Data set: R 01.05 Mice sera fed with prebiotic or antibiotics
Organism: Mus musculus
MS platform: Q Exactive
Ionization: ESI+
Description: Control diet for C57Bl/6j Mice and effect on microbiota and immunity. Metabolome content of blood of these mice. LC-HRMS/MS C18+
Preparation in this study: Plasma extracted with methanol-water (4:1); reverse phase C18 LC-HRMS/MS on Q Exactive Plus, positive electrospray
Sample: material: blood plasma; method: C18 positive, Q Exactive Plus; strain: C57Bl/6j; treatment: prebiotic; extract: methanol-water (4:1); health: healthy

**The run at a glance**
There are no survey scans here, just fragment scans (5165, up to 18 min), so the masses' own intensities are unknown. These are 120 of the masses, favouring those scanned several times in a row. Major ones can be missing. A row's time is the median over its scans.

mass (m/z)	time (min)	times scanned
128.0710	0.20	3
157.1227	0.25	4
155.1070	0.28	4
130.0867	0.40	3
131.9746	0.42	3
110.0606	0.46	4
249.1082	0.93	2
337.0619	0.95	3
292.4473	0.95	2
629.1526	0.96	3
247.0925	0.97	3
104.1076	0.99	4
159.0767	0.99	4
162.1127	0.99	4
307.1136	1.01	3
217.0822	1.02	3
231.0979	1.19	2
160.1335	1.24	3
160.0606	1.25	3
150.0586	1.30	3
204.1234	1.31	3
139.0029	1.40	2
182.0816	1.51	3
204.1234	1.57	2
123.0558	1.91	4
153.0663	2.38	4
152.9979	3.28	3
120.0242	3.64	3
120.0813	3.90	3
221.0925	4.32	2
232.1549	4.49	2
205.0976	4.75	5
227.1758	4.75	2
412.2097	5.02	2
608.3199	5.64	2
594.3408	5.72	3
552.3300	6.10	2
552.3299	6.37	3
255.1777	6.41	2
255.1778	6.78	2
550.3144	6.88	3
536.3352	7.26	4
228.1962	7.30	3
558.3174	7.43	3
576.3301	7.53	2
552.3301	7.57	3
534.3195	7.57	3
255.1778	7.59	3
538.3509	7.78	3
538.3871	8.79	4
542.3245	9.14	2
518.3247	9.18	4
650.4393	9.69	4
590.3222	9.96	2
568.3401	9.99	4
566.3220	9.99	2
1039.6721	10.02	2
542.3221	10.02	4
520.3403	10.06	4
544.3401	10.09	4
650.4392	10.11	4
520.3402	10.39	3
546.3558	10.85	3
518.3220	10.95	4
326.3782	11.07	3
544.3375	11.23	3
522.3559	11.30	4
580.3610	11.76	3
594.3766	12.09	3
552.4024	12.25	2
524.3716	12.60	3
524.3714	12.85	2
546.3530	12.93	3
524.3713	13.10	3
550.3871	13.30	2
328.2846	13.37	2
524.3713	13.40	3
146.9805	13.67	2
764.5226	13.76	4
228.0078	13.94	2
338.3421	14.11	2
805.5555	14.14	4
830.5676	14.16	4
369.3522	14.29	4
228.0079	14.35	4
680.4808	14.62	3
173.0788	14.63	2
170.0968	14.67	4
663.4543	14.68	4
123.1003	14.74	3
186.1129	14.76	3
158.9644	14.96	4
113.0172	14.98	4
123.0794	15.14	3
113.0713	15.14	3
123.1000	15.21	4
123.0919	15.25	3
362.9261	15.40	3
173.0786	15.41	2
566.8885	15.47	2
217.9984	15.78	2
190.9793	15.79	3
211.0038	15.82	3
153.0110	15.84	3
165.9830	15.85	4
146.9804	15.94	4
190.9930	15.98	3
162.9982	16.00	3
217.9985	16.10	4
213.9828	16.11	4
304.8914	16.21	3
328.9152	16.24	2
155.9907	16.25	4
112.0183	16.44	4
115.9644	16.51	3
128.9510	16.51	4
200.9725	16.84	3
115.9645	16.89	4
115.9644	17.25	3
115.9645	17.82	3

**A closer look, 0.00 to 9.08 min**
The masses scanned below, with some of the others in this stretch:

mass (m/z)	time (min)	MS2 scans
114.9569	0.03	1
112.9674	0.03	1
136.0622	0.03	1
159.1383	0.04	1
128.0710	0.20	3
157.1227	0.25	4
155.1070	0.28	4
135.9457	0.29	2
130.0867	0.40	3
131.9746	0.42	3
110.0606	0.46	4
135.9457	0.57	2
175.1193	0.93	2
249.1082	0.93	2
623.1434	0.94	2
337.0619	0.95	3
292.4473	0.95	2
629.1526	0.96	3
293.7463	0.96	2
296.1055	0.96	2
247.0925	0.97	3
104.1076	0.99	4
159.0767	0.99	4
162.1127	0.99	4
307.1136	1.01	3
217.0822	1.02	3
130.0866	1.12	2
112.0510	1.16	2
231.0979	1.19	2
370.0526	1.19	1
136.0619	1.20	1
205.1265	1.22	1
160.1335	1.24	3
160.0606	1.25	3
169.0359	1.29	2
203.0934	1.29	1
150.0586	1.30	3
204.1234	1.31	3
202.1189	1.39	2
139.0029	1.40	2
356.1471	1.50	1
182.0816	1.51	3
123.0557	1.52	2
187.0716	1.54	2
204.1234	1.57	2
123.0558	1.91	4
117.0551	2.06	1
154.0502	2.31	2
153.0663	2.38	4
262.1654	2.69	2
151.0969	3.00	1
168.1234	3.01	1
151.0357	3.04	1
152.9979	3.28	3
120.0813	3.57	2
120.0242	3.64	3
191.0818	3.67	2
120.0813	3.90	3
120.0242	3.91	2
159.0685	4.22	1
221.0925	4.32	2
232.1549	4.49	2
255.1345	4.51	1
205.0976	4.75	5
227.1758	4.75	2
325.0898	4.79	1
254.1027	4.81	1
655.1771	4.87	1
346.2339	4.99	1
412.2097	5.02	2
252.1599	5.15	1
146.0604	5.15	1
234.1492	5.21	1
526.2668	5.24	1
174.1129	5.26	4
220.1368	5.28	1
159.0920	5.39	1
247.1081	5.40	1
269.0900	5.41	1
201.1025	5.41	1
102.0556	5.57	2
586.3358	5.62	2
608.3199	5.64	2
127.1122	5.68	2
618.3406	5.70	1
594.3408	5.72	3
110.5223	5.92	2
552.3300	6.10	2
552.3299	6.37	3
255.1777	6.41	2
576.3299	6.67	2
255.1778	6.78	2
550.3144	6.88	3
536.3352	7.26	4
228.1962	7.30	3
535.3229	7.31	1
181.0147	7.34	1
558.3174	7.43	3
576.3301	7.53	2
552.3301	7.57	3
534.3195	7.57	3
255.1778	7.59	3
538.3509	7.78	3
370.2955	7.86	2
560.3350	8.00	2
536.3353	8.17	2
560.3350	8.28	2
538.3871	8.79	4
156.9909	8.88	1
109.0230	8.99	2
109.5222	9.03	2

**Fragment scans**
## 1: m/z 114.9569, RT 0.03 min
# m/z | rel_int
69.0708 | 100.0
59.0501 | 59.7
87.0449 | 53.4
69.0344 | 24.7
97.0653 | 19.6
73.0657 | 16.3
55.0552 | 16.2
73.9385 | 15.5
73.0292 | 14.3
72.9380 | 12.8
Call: Unknown.

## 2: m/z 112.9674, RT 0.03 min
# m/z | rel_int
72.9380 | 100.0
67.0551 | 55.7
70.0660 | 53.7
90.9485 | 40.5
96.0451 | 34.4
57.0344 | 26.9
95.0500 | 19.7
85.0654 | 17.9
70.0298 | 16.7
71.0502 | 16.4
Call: No confident match or formula.

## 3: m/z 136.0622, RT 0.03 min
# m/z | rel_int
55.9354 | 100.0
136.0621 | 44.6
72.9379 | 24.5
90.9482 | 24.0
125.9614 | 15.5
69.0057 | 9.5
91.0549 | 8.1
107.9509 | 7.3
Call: Reads as inorganic or metal-containing ion. Estimated probability 0.80.

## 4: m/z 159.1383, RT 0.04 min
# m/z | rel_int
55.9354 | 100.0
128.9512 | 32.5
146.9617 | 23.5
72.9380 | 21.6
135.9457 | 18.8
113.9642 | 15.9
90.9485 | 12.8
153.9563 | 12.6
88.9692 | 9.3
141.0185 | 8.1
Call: Reads as inorganic or metal-containing ion. Estimated probability 0.80.

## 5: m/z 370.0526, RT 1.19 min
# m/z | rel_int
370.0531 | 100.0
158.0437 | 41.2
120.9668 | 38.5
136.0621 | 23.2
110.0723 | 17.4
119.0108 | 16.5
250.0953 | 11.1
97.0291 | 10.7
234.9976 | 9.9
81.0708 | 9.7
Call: Tentatively adenosine 5'-monophosphate, Nc1ncnc2c1ncn2C1OC(COP(=O)(O)O)C(O)C1O (C10H14N5O7P, [M+Na]+). Estimated probability 0.68. Likely class: Purine nucleotides.
Peak assignments:
- m/z 81.0708 C6H9+
- m/z 97.0291 C5H5O2+
- m/z 110.0723 C5H8N3+
- m/z 119.0108 C5H4NaO2+
- m/z 370.0531 precursor
Possible structures for C10H14N5O7P [M+Na]+ (probability):
- adenosine 5'-monophosphate, Nc1ncnc2c1ncn2C1OC(COP(=O)(O)O)C(O)C1O 0.68
- 3'-AMP, Nc1ncnc2c1ncn2C1OC(CO)C(OP(=O)(O)O)C1O 0.03
- something else 0.29

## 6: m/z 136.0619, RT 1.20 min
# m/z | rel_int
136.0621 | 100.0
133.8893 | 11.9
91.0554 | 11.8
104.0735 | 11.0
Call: Tentative composition C5H6N5+.

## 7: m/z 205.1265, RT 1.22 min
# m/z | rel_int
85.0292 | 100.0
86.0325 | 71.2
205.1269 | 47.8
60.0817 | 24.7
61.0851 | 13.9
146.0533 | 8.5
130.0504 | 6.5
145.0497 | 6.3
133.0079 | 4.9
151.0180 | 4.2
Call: Ion formula C9H18NO4+; adduct and structure open. Estimated probability 0.98. Likely class: Carboxylic acids and derivatives. The selected precursor is its M+1 isotope peak.

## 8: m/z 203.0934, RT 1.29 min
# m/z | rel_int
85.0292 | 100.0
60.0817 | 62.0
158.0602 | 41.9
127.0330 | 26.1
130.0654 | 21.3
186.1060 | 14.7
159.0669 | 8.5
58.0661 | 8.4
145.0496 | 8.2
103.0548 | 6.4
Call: Small ions: 130.0654 C9H8N+, 85.0292 C4H5O2+, 60.0817 C3H10N+, 58.0661 C3H8N+.

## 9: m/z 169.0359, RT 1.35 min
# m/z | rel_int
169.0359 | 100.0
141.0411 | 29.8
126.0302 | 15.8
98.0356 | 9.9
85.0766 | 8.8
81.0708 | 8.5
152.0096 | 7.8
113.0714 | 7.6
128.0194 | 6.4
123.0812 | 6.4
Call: Tentatively Uric acid, O=c1[nH]c(=O)c2[nH]c(O)nc2[nH]1 (C5H4N4O3, [M+H]+). Estimated probability 0.51.
Peak assignments:
- m/z 98.0356 C3H4N3O+ (C2HNO2 lost)
- m/z 126.0302 C4H4N3O2+ (HNCO lost)
- m/z 141.0411 C4H5N4O2+ (CO lost)
- m/z 169.0359 precursor
Possible structures for C5H4N4O3 [M+H]+ (probability):
- Uric acid, O=c1[nH]c(=O)c2[nH]c(O)nc2[nH]1 0.51
- 2,4-dihydro-1H-pyrazolo[4,3-d]pyrimidine-3,5,7-trione, O=c1[nH]c(=O)c2[nH][nH]c(=O)c2[nH]1 0.06
- something else 0.43

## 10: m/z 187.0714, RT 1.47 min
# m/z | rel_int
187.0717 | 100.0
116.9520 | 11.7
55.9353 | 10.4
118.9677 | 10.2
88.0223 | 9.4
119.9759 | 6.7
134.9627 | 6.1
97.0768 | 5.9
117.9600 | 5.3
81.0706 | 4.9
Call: Ion formula C7H11N2O4+; adduct and structure open. A better scan would help confirm this.

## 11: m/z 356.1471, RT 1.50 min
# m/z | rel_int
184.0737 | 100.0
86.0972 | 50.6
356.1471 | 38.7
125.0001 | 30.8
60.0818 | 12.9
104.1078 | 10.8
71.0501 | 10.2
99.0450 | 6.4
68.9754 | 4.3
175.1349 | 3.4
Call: Tentatively the lipid LPC 5:1;O (C13H26NO8P, [M+H]+). Estimated probability 0.88.
Peak assignments:
- m/z 60.0818 C3H10N+
- m/z 71.0501 C4H7O+
- m/z 86.0972 C5H12N+
- m/z 99.0450 C5H7O2+
- m/z 104.1078 C5H14NO+
- m/z 125.0001 C2H6O4P+
- m/z 184.0737 C5H15NO4P+
- m/z 356.1471 precursor

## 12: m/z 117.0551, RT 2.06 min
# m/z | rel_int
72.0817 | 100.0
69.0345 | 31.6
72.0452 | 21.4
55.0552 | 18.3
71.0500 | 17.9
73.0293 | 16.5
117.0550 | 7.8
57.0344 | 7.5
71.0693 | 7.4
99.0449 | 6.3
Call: C5H9O3+; most likely C5H8O3 as [M+H]+. No structure assigned. Some main peaks are unassigned, so the spectrum may be mixed.

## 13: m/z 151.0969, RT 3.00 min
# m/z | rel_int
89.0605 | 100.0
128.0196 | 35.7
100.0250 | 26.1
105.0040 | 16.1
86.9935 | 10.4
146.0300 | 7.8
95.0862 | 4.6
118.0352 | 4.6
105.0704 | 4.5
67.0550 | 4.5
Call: [M+H]+ of C6H14O4, probably Triethylene glycol, OCCOCCOCCO. Estimated probability 0.79. Likely class: Organooxygen compounds.
Peak assignments:
- m/z 67.0550 C5H7+
- m/z 89.0605 C4H9O2+ (*CCOCCO)
Possible structures for C6H14O4 [M+H]+ (probability):
- Triethylene glycol, OCCOCCOCCO 0.79
- something else 0.21

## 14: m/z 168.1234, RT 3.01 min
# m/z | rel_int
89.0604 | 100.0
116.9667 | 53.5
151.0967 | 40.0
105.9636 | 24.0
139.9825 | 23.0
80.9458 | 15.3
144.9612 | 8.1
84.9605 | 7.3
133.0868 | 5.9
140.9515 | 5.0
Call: Appears at about the same time as scan 13, and the two masses fit one molecule, C6H14O4, as [M+H]+ there and [M+NH4]+ here. [M+NH4]+ of C6H14O4, probably Triethylene glycol, OCCOCCOCCO. Estimated probability 0.81. Likely class: Organooxygen compounds.
Peak assignments:
- m/z 89.0604 C4H9O2+ (*CCOCCO)
- m/z 133.0868 C6H13O3+ (H2O + NH3 lost)
- m/z 151.0967 C6H15O4+ (NH3 lost)
Possible structures for C6H14O4 [M+NH4]+ (probability):
- Triethylene glycol, OCCOCCOCCO 0.81
- something else 0.19

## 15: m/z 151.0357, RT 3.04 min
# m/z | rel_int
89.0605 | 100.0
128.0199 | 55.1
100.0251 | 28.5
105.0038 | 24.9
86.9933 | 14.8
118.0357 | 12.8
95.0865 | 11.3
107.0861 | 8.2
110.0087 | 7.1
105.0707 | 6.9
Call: Likely magnesium adduct ion: MgC5H7N2O2+. Estimated probability 0.60.

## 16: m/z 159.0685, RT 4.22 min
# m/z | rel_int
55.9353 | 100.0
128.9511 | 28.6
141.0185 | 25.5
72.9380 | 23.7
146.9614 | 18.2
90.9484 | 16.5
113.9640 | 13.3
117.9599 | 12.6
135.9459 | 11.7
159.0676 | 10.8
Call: Unknown.

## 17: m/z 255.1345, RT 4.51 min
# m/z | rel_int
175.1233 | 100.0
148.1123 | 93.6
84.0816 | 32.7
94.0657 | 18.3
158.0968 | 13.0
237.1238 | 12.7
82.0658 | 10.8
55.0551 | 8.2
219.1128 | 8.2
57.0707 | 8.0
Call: Tentatively pyrraline, NC(CCCCn1c(C=O)ccc1CO)C(=O)O (C12H18N2O4, [M+H]+). Estimated probability 0.69. Likely class: Carboxylic acids and derivatives.
Peak assignments:
- m/z 55.0551 C4H7+
- m/z 57.0707 C4H9+
- m/z 82.0658 C5H8N+
- m/z 84.0816 C5H10N+
- m/z 94.0657 C6H8N+
- m/z 148.1123 C10H14N+
- m/z 158.0968 C11H12N+
- m/z 175.1233 C11H15N2+ (CH4O4 lost)
- m/z 237.1238 C12H17N2O3+ (H2O lost)
Possible structures for C12H18N2O4 [M+H]+ (probability):
- pyrraline, NC(CCCCn1c(C=O)ccc1CO)C(=O)O 0.69
- NC(CCCCc1cc(CO)[nH]c1C=O)C(=O)O 0.04
- something else 0.27

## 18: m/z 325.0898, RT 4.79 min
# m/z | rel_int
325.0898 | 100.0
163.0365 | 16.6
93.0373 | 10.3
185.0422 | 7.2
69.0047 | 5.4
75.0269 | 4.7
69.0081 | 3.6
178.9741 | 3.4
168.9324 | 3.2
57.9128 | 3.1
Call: Tentative composition C13H18NaO8+.

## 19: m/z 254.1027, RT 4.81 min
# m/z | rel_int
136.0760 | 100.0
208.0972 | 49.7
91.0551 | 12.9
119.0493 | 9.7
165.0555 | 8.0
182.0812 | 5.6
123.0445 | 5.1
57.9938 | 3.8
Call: Tentatively N-Lactoyl-tyrosine (N-Lac-Tyr), CC(O)C(=O)NC(Cc1ccc(O)cc1)C(=O)O (C12H15NO5, [M+H]+). Estimated probability 0.65. Likely class: Carboxylic acids and derivatives.
Peak assignments:
- m/z 91.0551 C7H7+
- m/z 119.0493 C8H7O+
- m/z 123.0445 C7H7O2+
- m/z 136.0760 C8H10NO+
- m/z 165.0555 C9H9O3+ (C3H7NO2 lost)
- m/z 182.0812 C9H12NO3+ (C3H4O2 lost)
- m/z 208.0972 C11H14NO3+ (CH2O2 lost)
Possible structures for C12H15NO5 [M+H]+ (probability):
- N-Lactoyl-tyrosine (N-Lac-Tyr), CC(O)C(=O)NC(Cc1ccc(O)cc1)C(=O)O 0.65
- something else 0.35

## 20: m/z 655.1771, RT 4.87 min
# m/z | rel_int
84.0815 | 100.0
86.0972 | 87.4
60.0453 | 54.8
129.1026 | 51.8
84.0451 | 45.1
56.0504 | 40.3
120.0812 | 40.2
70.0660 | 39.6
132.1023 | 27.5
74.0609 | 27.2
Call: Ranked ion formulas (unconfirmed): C31H31N2O14+ 0.15. Small ions: 120.0812 C8H10N+, 86.0972 C5H12N+, 84.0815 C5H10N+, 84.0451 C4H6NO+, 74.0609 C3H8NO+, 70.0660 C4H8N+, 60.0453 C2H6NO+, 56.0504 C3H6N+.

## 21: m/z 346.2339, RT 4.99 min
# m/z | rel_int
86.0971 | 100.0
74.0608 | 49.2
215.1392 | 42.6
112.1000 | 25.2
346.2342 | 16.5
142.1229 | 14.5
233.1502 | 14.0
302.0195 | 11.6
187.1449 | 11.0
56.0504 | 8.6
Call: C16H32N3O5+; most likely C16H31N3O5 as [M+H]+. No structure assigned. Estimated probability 0.94. Likely class: Polypeptides.
Peak assignments:
- m/z 56.0504 C3H6N+
- m/z 74.0608 C3H8NO+
- m/z 86.0971 C5H12N+
- m/z 142.1229 C8H16NO+
- m/z 187.1449 C9H19N2O2+
- m/z 215.1392 C10H19N2O3+
- m/z 233.1502 C10H21N2O4+
- m/z 346.2342 precursor
Possible structures for C16H31N3O5 [M+H]+ (probability):
- Thr-Ile-Ile, CCC(C)C(NC(=O)C(NC(=O)C(N)C(C)O)C(C)CC)C(=O)O 0.13
- Thr-Ile-Leu, CCC(C)C(NC(=O)C(N)C(C)O)C(=O)NC(CC(C)C)C(=O)O 0.07
- Thr-Leu-Ile, CCC(C)C(NC(=O)C(CC(C)C)NC(=O)C(N)C(C)O)C(=O)O 0.05
- something else 0.75

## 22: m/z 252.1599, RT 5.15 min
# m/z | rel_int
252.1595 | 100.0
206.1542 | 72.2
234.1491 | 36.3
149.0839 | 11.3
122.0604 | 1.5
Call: C14H22NO3+; most likely C14H21NO3 as [M+H]+. No structure assigned. Estimated probability 0.93.
Peak assignments:
- m/z 149.0839 C9H11NO+•
- m/z 206.1542 C13H20NO+ (CH2O2 lost)
- m/z 234.1491 C14H20NO2+ (H2O lost)
- m/z 252.1595 precursor
Possible structures for C14H21NO3 [M+H]+ (probability):
- CC(C)CC(NCCc1ccc(O)cc1)C(=O)O 0.10
- 8-(5-hydroxy-6-methyl-2-pyridinyl)octanoic acid, Cc1nc(CCCCCCCC(=O)O)ccc1O 0.06
- 2-[(2-hydroxy-2-phenylethyl)amino]-4-methylpentanoic acid, CC(C)CC(NCC(O)c1ccccc1)C(=O)O 0.05
- something else 0.79

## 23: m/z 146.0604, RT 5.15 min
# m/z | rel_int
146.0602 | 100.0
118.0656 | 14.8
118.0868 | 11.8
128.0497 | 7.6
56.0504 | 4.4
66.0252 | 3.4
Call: Ion formula C9H8NO+; adduct and structure open. Estimated probability 1.00. Likely class: Quinolines and derivatives.
Peak assignments:
- m/z 118.0656 C8H8N+ (CO lost)
- m/z 128.0497 C9H6N+ (H2O lost)
- m/z 146.0602 precursor

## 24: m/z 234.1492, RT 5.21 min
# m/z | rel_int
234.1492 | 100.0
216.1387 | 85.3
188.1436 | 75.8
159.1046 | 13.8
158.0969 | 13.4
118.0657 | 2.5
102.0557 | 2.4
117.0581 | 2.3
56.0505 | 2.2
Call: Ion formula C14H20NO2+; adduct and structure open. Estimated probability 1.00.
Peak assignments:
- m/z 158.0969 C11H12N+ (C3H8O2 lost)
- m/z 159.1046 C11H13N+•
- m/z 188.1436 C13H18N+ (CH2O2 lost)
- m/z 216.1387 C14H18NO+ (H2O lost)
- m/z 234.1492 precursor

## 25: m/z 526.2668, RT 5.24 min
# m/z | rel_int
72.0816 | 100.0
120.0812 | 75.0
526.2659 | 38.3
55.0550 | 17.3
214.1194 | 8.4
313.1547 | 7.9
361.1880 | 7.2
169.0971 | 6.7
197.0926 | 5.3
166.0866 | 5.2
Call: C27H36N5O6+; most likely C27H35N5O6 as [M+H]+. No structure assigned. Estimated probability 0.98.
Peak assignments:
- m/z 55.0550 C4H7+
- m/z 72.0816 C4H10N+
- m/z 120.0812 C8H10N+
- m/z 166.0866 C9H12NO2+
- m/z 197.0926 C9H13N2O3+
- m/z 214.1194 C9H16N3O3+
- m/z 361.1880 C18H25N4O4+
- m/z 526.2659 precursor
Possible structures for C27H35N5O6 [M+H]+ (probability):
- CC(C)C(N)C(=O)NC(CC(N)=O)C(=O)NC(Cc1ccccc1)C(=O)NC(Cc1ccccc1)C(=O)O (in silico) 0.22
- something else 0.78

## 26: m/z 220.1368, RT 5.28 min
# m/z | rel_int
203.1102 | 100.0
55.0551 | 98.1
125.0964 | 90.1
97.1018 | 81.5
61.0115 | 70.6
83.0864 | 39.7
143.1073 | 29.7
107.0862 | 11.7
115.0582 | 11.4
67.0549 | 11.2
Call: Ion formula C10H22NO2S+; adduct and structure open. Estimated probability 0.96. Likely class: Lactones.
Peak assignments:
- m/z 55.0551 C4H7+
- m/z 61.0115 C2H5S+
- m/z 67.0549 C5H7+
- m/z 83.0864 C6H11+
- m/z 97.1018 C7H13+
- m/z 107.0862 C8H11+
- m/z 115.0582 C6H11S+
- m/z 125.0964 C8H13O+
- m/z 143.1073 C8H15O2+ (C2H7NS lost)
- m/z 203.1102 C10H19O2S+ (NH3 lost)

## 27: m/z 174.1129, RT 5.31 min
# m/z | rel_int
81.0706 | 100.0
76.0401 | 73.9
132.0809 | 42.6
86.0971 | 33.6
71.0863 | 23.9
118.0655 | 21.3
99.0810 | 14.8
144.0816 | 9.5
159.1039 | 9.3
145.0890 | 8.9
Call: C8H16NO3+; most likely C8H15NO3 as [M+H]+. No structure assigned. Estimated probability 0.96. Likely class: Carboxylic acids and derivatives.
Peak assignments:
- m/z 71.0863 C5H11+
- m/z 76.0401 C2H6NO2+ (C6H10O lost)
- m/z 81.0706 C6H9+ (C2H7NO3 lost)
- m/z 86.0971 C5H12N+ (C3H4O3 lost)
- m/z 99.0810 C6H11O+ (C2H5NO2 lost)

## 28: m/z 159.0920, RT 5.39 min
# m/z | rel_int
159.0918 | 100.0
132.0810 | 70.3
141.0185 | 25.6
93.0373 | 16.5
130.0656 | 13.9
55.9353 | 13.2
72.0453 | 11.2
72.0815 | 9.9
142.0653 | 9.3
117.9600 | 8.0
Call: Ion formula C10H11N2+; adduct and structure open. May be an in-source fragment. Estimated probability 0.97.
Peak assignments:
- m/z 130.0656 C9H8N+ (CH3N lost)
- m/z 132.0810 C9H10N+ (HCN lost)
- m/z 142.0653 C10H8N+ (NH3 lost)
- m/z 159.0918 precursor

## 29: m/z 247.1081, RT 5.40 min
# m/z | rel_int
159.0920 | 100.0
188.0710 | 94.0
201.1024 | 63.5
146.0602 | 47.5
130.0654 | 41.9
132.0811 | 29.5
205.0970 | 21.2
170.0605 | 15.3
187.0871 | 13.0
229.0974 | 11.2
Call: C13H14N2O3, seen as [M+H]+. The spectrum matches N-Acetyltryptophan, CC(O)=NC(Cc1c[nH]c2ccccc12)C(=O)O (MSI level 2).
Peak assignments:
- m/z 130.0654 C9H8N+ indolylmethyl (quinolinium)
- m/z 132.0811 C9H10N+ (*Cc1c[nH]c2ccccc12)
- m/z 146.0602 C9H8NO+
- m/z 159.0920 C10H11N2+ tryptophan immonium
- m/z 170.0605 C11H8NO+ (C2H7NO2 lost)
- m/z 187.0871 C11H11N2O+ (C2H4O2 lost)
- m/z 188.0710 C11H10NO2+ (*C(Cc1c[nH]c2ccccc12)C(=O)O)
- m/z 201.1024 C12H13N2O+ (CH2O2 lost)
- m/z 229.0974 C13H13N2O2+ (H2O lost)

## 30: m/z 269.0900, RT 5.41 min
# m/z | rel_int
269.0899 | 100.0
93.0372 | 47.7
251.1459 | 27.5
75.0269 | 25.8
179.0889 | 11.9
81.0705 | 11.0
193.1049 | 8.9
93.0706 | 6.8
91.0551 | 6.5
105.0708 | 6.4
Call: Elutes with scan 29, and together they fit one molecule, C13H14N2O3, as [M+H]+ there and [M+Na]+ here. The ion is then C13H14N2NaO3+.

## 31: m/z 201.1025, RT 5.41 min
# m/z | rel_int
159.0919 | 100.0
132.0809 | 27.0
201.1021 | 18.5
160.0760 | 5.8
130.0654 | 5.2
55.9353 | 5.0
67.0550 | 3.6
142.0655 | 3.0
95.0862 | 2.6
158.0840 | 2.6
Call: Ion formula C12H13N2O+; adduct and structure open. Estimated probability 0.99.
Peak assignments:
- m/z 130.0654 C9H8N+ (C3H5NO lost)
- m/z 132.0809 C9H10N+ (C3H3NO lost)
- m/z 159.0919 C10H11N2+ (C2H2O lost)
- m/z 160.0760 C10H10NO+ (C2H3N lost)
- m/z 201.1021 precursor

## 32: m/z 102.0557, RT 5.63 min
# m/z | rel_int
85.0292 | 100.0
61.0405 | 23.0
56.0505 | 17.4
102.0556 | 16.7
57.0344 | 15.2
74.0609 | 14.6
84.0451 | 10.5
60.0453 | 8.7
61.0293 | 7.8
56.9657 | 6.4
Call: C4H8NO2+; most likely C4H7NO2 as [M+H]+. No structure assigned. Estimated probability 0.73.
Peak assignments:
- m/z 56.0505 C3H6N+ (CH2O2 lost)
- m/z 57.0344 C3H5O+ (CH3NO lost)
- m/z 60.0453 C2H6NO+ (C2H2O lost)
- m/z 61.0293 C2H5O2+ (C2H3N lost)
- m/z 74.0609 C3H8NO+ (CO lost)
- m/z 84.0451 C4H6NO+ (H2O lost)
- m/z 85.0292 C4H5O2+ (NH3 lost)
- m/z 102.0556 precursor
Possible structures for C4H7NO2 [M+H]+ (probability):
- Acetoacetamide, CC(=O)CC(N)=O 0.27
- something else 0.73

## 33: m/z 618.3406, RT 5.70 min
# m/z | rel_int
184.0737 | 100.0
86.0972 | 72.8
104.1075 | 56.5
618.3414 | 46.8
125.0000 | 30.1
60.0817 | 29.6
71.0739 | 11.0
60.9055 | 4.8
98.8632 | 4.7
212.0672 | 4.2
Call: C30H53NO10P+; most likely C30H52NO10P as [M+H]+. No structure assigned. Estimated probability 0.75. Likely class: Glycerophospholipids.
Peak assignments:
- m/z 60.0817 C3H10N+
- m/z 86.0972 C5H12N+
- m/z 104.1075 C5H14NO+
- m/z 125.0000 C2H6O4P+
- m/z 184.0737 C5H15NO4P+
- m/z 618.3414 precursor

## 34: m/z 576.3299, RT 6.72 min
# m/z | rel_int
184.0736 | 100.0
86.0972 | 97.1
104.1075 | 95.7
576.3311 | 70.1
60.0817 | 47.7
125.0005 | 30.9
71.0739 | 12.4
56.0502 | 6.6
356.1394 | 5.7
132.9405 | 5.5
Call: C28H51NO9P+; most likely C28H50NO9P as [M+H]+. No structure assigned. Estimated probability 0.97.
Peak assignments:
- m/z 56.0502 C3H6N+
- m/z 60.0817 C3H10N+
- m/z 86.0972 C5H12N+
- m/z 104.1075 C5H14NO+
- m/z 125.0005 C2H6O4P+
- m/z 184.0736 C5H15NO4P+
- m/z 576.3311 precursor

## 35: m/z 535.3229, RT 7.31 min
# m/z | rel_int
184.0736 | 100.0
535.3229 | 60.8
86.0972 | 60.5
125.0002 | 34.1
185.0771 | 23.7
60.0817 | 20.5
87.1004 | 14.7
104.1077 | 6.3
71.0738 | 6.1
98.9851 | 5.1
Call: Tentatively the lipid PC 18:2 (C26H48NO8P, [M+H]+). The selected precursor is its M+1 isotope peak. Estimated probability 0.66.

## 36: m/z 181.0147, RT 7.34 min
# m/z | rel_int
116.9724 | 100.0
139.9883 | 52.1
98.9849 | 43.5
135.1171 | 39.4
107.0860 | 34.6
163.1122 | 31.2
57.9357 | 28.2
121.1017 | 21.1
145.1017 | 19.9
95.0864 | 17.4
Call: No annotation.

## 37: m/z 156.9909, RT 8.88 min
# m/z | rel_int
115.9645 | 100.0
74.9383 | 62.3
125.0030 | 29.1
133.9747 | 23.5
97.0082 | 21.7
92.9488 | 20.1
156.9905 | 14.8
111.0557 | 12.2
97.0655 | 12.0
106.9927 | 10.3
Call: No annotation.

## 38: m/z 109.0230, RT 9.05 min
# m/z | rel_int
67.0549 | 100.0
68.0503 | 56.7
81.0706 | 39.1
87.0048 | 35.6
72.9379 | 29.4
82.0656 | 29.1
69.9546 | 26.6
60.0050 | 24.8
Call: No confident match or formula.

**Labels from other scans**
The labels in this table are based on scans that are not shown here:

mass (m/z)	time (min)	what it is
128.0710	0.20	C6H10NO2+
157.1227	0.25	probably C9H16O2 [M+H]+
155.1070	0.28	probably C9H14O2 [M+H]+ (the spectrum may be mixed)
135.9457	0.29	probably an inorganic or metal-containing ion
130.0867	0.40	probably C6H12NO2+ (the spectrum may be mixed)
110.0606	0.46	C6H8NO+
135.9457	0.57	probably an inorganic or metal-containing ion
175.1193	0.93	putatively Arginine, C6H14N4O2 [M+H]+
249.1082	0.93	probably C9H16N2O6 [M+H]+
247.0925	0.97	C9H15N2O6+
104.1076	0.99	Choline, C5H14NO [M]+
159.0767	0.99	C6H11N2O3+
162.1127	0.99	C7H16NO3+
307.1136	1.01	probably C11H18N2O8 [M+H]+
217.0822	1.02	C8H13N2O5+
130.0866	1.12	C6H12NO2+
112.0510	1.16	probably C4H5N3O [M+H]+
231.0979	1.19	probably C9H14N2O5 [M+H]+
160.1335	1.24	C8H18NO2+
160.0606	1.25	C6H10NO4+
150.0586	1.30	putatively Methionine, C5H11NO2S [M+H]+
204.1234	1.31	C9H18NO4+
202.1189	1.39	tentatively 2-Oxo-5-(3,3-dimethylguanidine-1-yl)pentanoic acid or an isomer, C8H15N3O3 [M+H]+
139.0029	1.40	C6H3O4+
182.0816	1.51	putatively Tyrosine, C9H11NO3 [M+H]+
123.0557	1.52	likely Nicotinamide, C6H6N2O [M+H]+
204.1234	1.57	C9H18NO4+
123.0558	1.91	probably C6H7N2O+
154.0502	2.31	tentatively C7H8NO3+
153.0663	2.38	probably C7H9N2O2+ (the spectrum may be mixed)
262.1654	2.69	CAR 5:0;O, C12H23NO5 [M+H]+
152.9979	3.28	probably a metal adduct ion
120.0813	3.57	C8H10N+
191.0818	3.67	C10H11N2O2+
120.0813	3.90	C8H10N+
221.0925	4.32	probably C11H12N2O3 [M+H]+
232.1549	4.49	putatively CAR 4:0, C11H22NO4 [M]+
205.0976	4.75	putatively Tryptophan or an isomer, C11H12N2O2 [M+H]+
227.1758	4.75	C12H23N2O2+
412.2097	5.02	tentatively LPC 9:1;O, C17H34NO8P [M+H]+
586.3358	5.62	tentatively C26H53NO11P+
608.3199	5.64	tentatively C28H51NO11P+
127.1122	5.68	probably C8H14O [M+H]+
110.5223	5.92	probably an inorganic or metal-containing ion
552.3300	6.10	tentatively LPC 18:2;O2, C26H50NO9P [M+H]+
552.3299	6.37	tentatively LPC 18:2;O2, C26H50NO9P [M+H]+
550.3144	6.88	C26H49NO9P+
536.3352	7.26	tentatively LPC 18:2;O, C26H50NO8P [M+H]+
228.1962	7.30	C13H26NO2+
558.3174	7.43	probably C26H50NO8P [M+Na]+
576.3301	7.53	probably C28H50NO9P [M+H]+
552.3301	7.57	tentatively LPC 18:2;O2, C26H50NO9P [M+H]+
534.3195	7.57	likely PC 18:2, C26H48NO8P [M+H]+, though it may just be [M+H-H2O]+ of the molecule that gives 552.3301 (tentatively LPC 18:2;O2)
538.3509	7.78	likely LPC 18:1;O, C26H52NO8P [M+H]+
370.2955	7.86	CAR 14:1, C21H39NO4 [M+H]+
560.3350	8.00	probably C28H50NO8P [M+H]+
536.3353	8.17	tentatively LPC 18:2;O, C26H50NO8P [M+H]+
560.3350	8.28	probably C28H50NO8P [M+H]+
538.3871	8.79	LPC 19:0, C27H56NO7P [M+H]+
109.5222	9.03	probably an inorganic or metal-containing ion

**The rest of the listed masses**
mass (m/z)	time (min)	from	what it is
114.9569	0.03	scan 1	no label
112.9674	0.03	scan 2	no label
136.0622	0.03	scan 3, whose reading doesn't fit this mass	no label
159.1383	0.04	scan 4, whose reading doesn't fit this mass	no label
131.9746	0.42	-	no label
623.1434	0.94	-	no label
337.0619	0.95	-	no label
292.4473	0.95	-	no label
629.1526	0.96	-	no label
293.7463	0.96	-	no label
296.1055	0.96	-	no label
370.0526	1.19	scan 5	tentatively adenosine 5'-monophosphate, C10H14N5O7P [M+Na]+
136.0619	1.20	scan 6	tentatively C5H6N5+
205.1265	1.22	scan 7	perhaps an isotope peak of C9H18NO4+
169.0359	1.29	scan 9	tentatively Uric acid, C5H4N4O3 [M+H]+
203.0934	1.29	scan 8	no label
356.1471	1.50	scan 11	tentatively LPC 5:1;O, C13H26NO8P [M+H]+
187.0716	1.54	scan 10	probably C7H11N2O4+
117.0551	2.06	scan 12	probably C5H8O3 [M+H]+ (the spectrum may be mixed)
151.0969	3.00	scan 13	likely Triethylene glycol, C6H14O4 [M+H]+, usually a lab contaminant
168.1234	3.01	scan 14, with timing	probably [M+NH4]+ of the molecule that gives 151.0969 (likely Triethylene glycol), usually a lab contaminant
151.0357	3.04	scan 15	probably a magnesium adduct ion
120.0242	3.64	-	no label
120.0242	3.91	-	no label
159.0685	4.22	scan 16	no label
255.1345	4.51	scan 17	tentatively pyrraline, C12H18N2O4 [M+H]+
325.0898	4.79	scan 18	tentatively C13H18NaO8+
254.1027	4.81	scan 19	tentatively N-Lactoyl-tyrosine (N-Lac-Tyr), C12H15NO5 [M+H]+
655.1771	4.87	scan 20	no label
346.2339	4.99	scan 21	probably C16H31N3O5 [M+H]+
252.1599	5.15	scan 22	probably C14H21NO3 [M+H]+
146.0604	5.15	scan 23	C9H8NO+
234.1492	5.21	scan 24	C14H20NO2+
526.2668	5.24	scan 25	probably C27H35N5O6 [M+H]+
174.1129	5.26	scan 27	probably C8H15NO3 [M+H]+
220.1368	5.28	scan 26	C10H22NO2S+
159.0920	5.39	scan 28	probably C10H11N2+
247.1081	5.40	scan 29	putatively N-Acetyltryptophan, C13H14N2O3 [M+H]+
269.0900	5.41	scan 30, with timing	probably [M+Na]+ of the molecule that gives 247.1081 (putatively N-Acetyltryptophan)
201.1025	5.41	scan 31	C12H13N2O+
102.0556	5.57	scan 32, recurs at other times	probably C4H7NO2 [M+H]+ (perhaps background, or a peak's tail)
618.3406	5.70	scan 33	probably C30H52NO10P [M+H]+
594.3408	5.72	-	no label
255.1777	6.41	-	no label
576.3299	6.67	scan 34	probably C28H50NO9P [M+H]+
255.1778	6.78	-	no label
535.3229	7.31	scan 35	perhaps an isotope peak of C26H49NO8P+
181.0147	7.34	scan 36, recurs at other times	no label (perhaps background, or a peak's tail)
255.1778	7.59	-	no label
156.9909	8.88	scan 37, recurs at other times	no label (perhaps background, or a peak's tail)
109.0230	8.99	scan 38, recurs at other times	no label (perhaps background, or a peak's tail)

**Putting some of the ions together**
- At 3.00 min, 2 masses probably come from one molecule, likely Triethylene glycol (C6H14O4), usually a lab contaminant: 151.0969 [M+H]+ and 168.1234 [M+NH4]+.
- At 5.40 min, 2 masses probably come from one molecule, putatively N-Acetyltryptophan (C13H14N2O3): 247.1081 [M+H]+ and 269.0900 [M+Na]+.